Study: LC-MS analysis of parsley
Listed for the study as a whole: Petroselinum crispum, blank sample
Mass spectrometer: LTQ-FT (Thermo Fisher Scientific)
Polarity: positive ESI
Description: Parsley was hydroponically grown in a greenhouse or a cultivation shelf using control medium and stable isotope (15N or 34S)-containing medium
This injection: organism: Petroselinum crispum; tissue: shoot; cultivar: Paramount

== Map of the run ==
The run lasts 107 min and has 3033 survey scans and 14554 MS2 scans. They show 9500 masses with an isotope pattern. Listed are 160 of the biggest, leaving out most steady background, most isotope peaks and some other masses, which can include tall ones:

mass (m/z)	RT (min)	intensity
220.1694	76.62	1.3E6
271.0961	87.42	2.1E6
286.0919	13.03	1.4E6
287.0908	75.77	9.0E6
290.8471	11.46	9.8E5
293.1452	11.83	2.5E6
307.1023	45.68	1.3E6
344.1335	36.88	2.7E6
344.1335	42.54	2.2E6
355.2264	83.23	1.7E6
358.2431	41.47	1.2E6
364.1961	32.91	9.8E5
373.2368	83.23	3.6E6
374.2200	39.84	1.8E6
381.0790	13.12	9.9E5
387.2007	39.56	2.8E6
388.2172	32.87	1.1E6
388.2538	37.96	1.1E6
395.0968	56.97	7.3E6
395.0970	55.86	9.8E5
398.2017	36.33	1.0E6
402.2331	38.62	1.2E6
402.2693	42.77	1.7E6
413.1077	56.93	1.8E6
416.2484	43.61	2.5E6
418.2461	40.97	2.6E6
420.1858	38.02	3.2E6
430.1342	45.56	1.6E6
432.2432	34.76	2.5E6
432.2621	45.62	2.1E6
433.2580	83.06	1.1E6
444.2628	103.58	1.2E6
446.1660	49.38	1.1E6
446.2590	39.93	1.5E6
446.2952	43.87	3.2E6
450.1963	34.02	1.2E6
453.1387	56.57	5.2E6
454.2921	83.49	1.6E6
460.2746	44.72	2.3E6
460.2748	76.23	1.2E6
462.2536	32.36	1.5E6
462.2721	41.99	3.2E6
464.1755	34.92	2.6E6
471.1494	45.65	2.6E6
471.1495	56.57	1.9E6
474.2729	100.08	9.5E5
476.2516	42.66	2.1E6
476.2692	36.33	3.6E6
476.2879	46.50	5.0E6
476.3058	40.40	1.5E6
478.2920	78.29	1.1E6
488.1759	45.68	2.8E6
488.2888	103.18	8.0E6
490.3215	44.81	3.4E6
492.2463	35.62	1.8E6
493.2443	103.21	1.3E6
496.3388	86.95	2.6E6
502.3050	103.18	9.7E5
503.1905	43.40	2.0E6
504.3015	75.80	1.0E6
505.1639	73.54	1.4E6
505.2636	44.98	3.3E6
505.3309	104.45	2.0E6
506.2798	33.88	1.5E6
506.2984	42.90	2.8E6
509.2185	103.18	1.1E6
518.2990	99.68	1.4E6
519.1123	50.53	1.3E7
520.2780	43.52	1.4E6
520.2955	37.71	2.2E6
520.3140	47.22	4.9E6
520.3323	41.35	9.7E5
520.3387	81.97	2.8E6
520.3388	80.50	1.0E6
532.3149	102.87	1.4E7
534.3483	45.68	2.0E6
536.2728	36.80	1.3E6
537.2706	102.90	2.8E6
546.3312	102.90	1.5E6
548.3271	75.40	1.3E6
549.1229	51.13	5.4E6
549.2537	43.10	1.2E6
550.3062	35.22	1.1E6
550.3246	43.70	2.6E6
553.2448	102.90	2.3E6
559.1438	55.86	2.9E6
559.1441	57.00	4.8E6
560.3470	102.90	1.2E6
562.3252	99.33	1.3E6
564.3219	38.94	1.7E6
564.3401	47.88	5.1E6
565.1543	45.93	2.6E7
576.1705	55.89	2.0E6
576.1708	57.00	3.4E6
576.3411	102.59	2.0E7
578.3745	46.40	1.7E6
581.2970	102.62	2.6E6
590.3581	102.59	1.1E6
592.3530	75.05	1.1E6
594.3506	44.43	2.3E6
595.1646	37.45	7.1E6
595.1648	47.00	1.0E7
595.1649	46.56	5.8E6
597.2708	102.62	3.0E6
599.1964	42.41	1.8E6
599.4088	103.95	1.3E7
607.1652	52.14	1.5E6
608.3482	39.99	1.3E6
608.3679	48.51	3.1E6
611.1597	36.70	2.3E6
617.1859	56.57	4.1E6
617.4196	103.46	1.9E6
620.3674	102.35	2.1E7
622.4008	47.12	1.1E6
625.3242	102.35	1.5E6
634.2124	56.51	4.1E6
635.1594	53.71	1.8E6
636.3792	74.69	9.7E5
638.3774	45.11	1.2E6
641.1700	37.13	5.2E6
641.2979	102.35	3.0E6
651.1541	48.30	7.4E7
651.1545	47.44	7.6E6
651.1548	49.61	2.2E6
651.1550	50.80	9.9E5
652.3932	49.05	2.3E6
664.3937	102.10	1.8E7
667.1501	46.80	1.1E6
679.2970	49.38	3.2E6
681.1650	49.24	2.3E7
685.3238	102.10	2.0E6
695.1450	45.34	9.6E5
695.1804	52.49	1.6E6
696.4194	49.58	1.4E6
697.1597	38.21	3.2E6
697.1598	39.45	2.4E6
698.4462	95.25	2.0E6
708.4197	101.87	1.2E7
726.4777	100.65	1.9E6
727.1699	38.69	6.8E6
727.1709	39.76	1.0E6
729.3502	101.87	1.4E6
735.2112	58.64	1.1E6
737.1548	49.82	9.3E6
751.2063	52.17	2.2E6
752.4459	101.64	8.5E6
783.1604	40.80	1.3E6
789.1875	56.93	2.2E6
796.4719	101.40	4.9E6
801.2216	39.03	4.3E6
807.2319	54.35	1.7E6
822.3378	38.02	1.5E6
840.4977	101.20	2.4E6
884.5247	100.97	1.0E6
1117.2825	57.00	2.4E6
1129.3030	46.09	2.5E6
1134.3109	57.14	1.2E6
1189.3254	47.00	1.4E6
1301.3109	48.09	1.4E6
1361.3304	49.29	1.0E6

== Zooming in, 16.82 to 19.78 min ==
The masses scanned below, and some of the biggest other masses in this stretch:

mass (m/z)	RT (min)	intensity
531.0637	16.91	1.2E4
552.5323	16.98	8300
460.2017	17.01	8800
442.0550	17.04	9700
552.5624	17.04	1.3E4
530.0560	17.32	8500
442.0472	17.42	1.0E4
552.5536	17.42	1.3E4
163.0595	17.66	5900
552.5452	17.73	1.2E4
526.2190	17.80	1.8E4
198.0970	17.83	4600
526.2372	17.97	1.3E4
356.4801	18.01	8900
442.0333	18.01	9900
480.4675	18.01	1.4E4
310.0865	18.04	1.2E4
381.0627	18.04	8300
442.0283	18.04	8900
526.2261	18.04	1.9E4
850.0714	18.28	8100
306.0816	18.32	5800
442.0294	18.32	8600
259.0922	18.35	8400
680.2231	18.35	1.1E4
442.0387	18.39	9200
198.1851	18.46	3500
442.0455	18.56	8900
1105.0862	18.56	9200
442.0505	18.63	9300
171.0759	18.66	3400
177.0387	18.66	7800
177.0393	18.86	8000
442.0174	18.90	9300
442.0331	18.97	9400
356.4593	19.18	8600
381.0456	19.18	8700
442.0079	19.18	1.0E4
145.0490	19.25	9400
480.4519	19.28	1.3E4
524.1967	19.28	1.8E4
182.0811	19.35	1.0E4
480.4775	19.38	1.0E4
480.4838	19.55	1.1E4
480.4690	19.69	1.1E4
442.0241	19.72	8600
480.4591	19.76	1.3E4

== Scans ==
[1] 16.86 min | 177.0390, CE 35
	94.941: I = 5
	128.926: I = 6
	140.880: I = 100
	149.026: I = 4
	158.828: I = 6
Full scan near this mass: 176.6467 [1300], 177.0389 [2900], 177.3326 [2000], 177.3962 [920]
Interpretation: Best ion formula, uncertain: C6H9O6+. Some main peaks are unassigned, so the spectrum may be mixed. The spectrum may be mixed.

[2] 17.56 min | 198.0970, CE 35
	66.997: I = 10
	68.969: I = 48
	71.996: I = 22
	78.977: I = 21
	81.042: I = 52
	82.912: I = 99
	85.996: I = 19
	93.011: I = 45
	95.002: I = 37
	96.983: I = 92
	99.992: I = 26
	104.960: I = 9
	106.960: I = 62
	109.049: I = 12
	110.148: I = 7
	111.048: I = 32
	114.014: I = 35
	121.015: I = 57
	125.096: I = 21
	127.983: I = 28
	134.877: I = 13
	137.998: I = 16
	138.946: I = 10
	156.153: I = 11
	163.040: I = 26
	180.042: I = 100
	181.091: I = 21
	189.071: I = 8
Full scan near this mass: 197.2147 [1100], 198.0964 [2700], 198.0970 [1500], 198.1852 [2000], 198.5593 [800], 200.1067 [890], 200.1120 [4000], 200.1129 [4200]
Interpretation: Unassigned. The spectrum may be mixed.

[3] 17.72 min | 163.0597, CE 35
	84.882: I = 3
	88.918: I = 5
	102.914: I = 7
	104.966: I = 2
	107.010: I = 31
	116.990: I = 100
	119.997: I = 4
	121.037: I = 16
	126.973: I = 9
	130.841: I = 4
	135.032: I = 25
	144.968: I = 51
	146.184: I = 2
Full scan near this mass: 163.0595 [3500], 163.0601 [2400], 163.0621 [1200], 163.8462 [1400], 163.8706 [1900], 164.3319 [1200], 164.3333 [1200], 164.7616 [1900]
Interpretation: Best ion formula, uncertain: C6H11O5+. Another ion of the same compound would help confirm this. Some main peaks are unassigned, so the spectrum may be mixed. The spectrum may be mixed.

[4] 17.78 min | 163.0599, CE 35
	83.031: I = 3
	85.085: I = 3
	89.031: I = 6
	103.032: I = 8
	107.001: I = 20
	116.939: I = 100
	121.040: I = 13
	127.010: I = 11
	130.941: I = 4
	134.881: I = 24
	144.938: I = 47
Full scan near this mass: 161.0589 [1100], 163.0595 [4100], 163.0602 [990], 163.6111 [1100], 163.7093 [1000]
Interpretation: Best ion formula, uncertain: C6H11O5+. Some main peaks are unassigned, so the spectrum may be mixed.

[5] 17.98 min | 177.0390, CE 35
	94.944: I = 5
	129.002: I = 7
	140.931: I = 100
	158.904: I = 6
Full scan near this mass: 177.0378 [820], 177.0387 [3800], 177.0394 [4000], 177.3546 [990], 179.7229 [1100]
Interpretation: Composition C6H9O6+; not identified further. A better scan would help confirm this. Some main peaks are unassigned, so the spectrum may be mixed. The spectrum may be mixed.

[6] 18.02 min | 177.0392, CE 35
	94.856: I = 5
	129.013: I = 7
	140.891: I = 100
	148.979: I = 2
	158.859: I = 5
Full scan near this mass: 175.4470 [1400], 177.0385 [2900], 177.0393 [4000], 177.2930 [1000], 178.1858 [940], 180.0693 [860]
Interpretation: Composition C6H9O6+; not identified further. A better scan would help confirm this. Some main peaks are unassigned, so the spectrum may be mixed.

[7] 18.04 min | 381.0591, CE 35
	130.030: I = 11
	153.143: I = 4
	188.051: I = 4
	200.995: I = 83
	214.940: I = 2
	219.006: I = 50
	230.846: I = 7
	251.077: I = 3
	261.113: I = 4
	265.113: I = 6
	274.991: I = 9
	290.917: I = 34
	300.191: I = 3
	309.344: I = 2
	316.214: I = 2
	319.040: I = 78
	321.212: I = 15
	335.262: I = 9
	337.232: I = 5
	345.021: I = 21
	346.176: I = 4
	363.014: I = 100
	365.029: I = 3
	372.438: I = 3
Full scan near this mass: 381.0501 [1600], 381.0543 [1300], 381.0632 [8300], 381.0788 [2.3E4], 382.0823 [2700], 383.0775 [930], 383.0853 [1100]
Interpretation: Precursor loses C6H10O5 to 219.006, C6H12O6 to 200.995.

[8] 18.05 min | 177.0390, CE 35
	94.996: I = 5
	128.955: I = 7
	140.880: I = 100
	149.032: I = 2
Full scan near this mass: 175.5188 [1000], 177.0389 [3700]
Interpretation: Composition C6H9O6+; not identified further. A better scan would help confirm this. Some main peaks are unassigned, so the spectrum may be mixed.

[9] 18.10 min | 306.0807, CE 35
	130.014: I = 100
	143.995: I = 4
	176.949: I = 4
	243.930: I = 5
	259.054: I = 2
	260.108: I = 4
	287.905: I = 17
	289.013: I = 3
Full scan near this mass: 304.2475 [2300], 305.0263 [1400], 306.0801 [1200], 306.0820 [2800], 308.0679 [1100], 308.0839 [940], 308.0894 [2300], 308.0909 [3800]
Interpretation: No annotation.

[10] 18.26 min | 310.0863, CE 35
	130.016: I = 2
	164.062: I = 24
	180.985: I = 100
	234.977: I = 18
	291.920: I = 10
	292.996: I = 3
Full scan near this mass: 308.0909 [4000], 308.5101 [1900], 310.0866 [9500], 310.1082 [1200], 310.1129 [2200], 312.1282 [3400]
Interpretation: No annotation.

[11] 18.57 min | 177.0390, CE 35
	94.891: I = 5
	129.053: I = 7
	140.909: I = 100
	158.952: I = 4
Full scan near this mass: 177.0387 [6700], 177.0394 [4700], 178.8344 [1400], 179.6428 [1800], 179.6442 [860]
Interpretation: Composition C6H9O6+; not identified further. A better scan would help confirm this. Some main peaks are unassigned, so the spectrum may be mixed.

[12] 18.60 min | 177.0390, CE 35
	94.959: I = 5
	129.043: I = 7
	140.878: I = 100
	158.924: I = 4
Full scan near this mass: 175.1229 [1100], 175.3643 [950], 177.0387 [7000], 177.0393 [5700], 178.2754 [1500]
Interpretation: Composition C6H9O6+; not identified further. A better scan would help confirm this. Some main peaks are unassigned, so the spectrum may be mixed.

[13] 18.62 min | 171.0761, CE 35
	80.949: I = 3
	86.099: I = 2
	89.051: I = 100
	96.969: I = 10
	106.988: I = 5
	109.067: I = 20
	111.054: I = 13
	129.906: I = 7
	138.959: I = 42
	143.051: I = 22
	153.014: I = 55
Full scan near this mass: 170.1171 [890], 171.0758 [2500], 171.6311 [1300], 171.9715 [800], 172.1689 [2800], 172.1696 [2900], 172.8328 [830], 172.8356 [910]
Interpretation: Best ion formula, uncertain: C7H11N2O3+. A better scan would help confirm this. Some main peaks are unassigned, so the spectrum may be mixed.

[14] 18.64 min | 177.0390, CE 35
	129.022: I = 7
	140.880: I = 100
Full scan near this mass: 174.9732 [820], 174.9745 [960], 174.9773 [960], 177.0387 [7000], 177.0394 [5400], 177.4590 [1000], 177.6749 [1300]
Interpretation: Composition C6H9O6+; not identified further. A better scan would help confirm this. Some main peaks are unassigned, so the spectrum may be mixed. The spectrum may be mixed.

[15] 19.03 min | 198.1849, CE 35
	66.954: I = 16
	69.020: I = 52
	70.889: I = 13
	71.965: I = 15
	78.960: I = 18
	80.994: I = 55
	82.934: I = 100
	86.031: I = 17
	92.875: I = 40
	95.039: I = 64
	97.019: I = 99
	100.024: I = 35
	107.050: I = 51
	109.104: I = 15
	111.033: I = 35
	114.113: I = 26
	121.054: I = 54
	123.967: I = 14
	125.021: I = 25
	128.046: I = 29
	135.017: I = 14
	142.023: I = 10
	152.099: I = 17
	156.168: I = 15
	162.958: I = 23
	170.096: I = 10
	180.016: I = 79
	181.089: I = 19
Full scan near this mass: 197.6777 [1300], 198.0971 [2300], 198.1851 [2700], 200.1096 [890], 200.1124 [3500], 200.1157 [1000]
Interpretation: No annotation. The spectrum may be mixed.

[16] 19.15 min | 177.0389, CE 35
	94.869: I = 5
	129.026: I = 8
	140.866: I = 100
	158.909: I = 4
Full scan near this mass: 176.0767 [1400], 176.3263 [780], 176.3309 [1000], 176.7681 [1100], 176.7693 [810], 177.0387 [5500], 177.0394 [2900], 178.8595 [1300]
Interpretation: Composition C6H9O6+; not identified further. A better scan would help confirm this. Some main peaks are unassigned, so the spectrum may be mixed. The spectrum may be mixed.

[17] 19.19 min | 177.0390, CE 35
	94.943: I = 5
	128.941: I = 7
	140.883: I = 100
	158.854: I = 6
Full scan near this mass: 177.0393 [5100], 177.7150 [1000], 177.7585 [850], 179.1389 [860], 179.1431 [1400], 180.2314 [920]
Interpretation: Composition C6H9O6+; not identified further. A better scan would help confirm this. Some main peaks are unassigned, so the spectrum may be mixed.

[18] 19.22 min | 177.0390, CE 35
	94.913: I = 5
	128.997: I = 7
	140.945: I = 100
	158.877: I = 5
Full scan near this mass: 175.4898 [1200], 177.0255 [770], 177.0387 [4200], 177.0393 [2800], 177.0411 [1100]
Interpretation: Composition C6H9O6+; not identified further. A better scan would help confirm this. Some main peaks are unassigned, so the spectrum may be mixed. The spectrum may be mixed.

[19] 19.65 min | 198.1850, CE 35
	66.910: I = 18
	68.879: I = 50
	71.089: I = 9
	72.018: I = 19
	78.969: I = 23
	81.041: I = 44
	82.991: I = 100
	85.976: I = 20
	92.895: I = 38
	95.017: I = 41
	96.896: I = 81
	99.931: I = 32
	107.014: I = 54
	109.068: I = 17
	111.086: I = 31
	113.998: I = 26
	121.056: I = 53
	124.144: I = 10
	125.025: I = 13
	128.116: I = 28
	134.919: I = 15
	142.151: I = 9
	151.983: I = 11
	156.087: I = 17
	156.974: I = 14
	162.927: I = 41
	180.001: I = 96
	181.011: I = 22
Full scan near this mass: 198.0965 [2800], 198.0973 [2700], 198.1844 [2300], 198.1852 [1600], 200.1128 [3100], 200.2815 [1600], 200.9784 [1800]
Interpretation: Best ion formula, uncertain: C12H24NO+. Some main peaks are unassigned, so the spectrum may be mixed. The spectrum may be mixed.

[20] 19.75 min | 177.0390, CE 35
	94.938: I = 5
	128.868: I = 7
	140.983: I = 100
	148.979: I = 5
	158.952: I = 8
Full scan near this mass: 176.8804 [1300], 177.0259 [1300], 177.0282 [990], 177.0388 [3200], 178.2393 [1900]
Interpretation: Best ion formula, uncertain: C6H9O6+. Some main peaks are unassigned, so the spectrum may be mixed. The spectrum may be mixed.

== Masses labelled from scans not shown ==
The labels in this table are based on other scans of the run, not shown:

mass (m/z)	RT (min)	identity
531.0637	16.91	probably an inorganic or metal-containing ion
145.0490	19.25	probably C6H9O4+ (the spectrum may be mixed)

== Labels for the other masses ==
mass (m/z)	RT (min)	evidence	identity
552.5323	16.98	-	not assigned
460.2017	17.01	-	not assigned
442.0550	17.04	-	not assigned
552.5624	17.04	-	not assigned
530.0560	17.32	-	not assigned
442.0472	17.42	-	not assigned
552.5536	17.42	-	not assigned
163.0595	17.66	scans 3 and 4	tentatively C6H11O5+ (the spectrum may be mixed)
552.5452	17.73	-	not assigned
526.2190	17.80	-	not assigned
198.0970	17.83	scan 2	not assigned
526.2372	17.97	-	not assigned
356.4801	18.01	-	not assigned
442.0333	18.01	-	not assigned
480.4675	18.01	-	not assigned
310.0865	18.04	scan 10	not assigned
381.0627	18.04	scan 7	not assigned
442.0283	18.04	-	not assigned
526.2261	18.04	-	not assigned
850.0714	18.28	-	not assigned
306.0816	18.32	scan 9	not assigned
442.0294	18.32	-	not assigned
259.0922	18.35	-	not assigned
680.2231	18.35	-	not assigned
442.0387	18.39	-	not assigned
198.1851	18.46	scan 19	tentatively C12H24NO+ (the spectrum may be mixed)
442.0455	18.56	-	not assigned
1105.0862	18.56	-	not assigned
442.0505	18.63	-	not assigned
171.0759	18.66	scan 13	tentatively C7H11N2O3+ (the spectrum may be mixed)
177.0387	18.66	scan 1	tentatively C6H9O6+ (the spectrum may be mixed)
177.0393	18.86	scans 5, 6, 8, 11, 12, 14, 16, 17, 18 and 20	probably C6H9O6+ (the spectrum may be mixed)
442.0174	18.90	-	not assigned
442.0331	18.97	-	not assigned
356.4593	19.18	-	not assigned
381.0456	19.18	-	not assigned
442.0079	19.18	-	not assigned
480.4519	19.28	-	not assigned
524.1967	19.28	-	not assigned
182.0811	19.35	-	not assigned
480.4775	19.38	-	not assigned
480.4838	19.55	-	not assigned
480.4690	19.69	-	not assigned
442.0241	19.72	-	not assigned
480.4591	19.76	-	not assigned